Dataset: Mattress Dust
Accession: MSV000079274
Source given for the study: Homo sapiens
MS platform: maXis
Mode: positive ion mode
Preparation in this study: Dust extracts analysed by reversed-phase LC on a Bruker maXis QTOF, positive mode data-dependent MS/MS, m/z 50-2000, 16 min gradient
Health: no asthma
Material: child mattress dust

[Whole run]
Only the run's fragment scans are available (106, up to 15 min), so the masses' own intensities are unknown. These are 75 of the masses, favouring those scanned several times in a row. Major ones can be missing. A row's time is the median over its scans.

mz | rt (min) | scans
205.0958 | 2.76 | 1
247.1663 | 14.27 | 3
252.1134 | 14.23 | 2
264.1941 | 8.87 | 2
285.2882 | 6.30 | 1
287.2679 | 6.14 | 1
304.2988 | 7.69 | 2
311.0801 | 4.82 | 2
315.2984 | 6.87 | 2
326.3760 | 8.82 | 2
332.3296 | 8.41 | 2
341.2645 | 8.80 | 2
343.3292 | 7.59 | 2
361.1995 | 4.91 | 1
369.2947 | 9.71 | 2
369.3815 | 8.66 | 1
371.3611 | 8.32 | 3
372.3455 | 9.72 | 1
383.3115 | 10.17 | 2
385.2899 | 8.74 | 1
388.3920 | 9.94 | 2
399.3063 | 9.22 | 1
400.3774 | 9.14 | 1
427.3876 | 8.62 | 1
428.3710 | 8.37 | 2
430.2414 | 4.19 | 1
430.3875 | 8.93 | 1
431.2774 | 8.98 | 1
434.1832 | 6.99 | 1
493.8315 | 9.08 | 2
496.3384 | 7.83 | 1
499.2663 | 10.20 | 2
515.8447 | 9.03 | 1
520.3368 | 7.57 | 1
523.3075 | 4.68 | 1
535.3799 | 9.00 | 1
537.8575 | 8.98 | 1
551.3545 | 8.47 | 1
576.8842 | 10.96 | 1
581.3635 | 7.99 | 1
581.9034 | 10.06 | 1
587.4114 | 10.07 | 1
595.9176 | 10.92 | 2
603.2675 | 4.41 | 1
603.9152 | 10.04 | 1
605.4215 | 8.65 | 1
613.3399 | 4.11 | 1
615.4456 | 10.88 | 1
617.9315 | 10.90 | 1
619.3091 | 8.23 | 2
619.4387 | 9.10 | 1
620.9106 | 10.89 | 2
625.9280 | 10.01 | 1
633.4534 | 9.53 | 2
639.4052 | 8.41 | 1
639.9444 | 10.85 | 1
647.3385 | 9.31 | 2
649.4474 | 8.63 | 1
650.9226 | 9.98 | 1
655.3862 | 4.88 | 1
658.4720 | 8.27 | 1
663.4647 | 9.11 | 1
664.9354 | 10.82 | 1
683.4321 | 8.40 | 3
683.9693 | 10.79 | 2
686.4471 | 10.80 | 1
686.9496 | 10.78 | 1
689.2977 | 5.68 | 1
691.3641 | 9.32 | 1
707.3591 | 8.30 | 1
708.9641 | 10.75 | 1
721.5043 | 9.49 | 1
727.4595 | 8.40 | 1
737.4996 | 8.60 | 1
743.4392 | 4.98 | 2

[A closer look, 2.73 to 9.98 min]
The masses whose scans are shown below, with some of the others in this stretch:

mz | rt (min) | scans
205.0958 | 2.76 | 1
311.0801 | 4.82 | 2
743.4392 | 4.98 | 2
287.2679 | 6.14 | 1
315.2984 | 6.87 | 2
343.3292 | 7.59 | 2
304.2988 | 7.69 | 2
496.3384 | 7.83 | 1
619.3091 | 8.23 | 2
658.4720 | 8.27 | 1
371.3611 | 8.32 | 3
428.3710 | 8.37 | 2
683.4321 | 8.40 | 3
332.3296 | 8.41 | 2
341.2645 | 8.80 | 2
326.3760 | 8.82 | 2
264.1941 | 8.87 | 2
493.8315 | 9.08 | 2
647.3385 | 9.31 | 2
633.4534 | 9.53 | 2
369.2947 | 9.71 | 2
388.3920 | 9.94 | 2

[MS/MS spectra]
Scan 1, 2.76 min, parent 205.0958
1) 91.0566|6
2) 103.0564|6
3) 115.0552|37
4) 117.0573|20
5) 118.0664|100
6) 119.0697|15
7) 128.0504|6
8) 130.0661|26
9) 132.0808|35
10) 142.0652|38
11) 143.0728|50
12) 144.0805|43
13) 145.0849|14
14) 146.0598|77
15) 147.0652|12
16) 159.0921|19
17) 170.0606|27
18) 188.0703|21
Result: [M+H]+ of Tryptophan (C11H12N2O2); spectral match. NC(Cc1c[nH]c2ccccc12)C(=O)O.
Peak assignments: 115.0552: C9H7+ | 118.0664: C8H8N+ (*c1c[nH]c2ccccc12) | 130.0661: C9H8N+ indolylmethyl (quinolinium) | 132.0808: C9H10N+ (*Cc1c[nH]c2ccccc12) | 142.0652: C10H8N+ | 144.0805: C10H10N+ | 146.0598: C9H8NO+ | 159.0921: C10H11N2+ tryptophan immonium | 170.0606: C11H8NO+ | 188.0703: C11H10NO2+

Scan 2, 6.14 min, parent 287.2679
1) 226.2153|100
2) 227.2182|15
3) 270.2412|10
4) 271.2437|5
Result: C16H35N2O2+; most likely C16H34N2O2 as [M+H]+. No structure assigned.
Candidates for C16H34N2O2 [M+H]+, with the chance of each: N-[2-(2-hydroxyethylamino)ethyl]dodecanamide, CCCCCCCCCCCC(=O)NCCNCCO 47% | N-(2-aminoethyl)-N-(2-hydroxyethyl)dodecanamide, CCCCCCCCCCCC(=O)N(CCN)CCO 5% | other 48%
Peak assignments: 226.2153: C14H28NO+ | 270.2412: C16H32NO2+

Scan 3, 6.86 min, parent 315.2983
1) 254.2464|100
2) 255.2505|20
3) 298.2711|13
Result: C18H39N2O2+; most likely C18H38N2O2 as [M+H]+. No structure assigned.
Peak assignments: 254.2464: C16H32NO+ | 298.2711: C18H36NO2+

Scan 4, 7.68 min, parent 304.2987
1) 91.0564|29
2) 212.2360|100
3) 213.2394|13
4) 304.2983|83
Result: Benzododecinium, CCCCCCCCCCCC[N+](C)(C)Cc1ccccc1 or a close isomer (C21H38N, [M]+). Class: Benzene and substituted derivatives.
Peak assignments: 212.2360: C14H30N+ | 304.2983: C21H38N+ (precursor)

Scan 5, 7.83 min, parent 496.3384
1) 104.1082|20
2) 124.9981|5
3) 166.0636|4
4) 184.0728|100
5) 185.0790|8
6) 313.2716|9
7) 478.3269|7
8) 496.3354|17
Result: [M+H]+ of LPC 16:0, C24H50NO7P (rule-based lipid annotation).
Peak assignments: 104.1082: C5H14NO+ | 124.9981: C2H6O4P+ | 184.0728: C5H15NO4P+ | 313.2716: C19H37O3+ | 478.3269: C24H49NO6P+ | 496.3354: C24H51NO7P+ (precursor)

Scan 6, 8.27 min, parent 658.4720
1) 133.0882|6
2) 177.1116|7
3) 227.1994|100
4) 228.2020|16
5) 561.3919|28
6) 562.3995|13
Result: The ion is C32H68NO12+.
Peak assignments: 177.1116: C8H17O4+ | 227.1994: C14H27O2+ | 562.3995: C29H56NO9+

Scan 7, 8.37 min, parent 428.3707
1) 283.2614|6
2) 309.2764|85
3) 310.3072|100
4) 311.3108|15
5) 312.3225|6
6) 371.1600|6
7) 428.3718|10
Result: The ion is C25H50NO4+.
Candidates for C25H50NO4 [M]+, with the chance of each: CCCCCCCCC=CCCCCCCCC(=O)OCC[N+](C)(CCO)CCO 19% | other 81%
Peak assignments: 283.2614: C18H35O2+ | 309.2764: C20H37O2+ | 310.3072: C20H40NO+ | 312.3225: C20H42NO+ | 428.3718: C25H50NO4+ (precursor)

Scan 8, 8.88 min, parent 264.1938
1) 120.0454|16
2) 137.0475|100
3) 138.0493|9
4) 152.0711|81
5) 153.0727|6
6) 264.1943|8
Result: C16H26NO2+; most likely C16H25NO2 as [M+H]+. No structure assigned. Class: Benzene and substituted derivatives.
Peak assignments: 120.0454: C7H6NO+ | 152.0711: C8H10NO2+ | 264.1943: C16H26NO2+ (precursor)

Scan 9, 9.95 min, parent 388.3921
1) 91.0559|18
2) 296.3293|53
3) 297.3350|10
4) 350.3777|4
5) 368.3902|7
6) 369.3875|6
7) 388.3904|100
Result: N-Benzyldimethylstearyl ammonium, CCCCCCCCCCCCCCCCCC[N+](C)(C)Cc1ccccc1 or a close isomer (C27H50N, [M]+). Class: Benzene and substituted derivatives.
Peak assignments: 91.0559: C7H7+ | 296.3293: C20H42N+ | 350.3777: C24H48N+ | 388.3904: C27H50N+ (precursor)

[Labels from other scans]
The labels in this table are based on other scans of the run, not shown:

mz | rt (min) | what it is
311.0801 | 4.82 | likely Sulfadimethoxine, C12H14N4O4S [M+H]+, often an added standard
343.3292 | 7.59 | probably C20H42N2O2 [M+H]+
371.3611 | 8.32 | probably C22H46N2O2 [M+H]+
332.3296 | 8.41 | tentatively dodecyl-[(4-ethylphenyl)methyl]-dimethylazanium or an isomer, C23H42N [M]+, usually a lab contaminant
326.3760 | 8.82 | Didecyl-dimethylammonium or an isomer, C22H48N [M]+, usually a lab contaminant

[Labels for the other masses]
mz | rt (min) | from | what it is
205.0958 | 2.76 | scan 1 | putatively Tryptophan, C11H12N2O2 [M+H]+
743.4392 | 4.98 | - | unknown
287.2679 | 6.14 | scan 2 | probably C16H34N2O2 [M+H]+
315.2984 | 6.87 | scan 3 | probably C18H38N2O2 [M+H]+
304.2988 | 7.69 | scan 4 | Benzododecinium or an isomer, C21H38N [M]+, usually a lab contaminant
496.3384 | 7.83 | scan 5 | LPC 16:0, C24H50NO7P [M+H]+
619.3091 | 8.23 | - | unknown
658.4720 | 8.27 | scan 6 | C32H68NO12+
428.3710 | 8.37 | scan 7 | C25H50NO4+
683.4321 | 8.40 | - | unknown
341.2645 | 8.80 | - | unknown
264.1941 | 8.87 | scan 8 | probably C16H25NO2 [M+H]+
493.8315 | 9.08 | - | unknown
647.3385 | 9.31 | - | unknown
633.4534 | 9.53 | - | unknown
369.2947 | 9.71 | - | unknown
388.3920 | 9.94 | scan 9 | N-Benzyldimethylstearyl ammonium or an isomer, C27H50N [M]+, usually a lab contaminant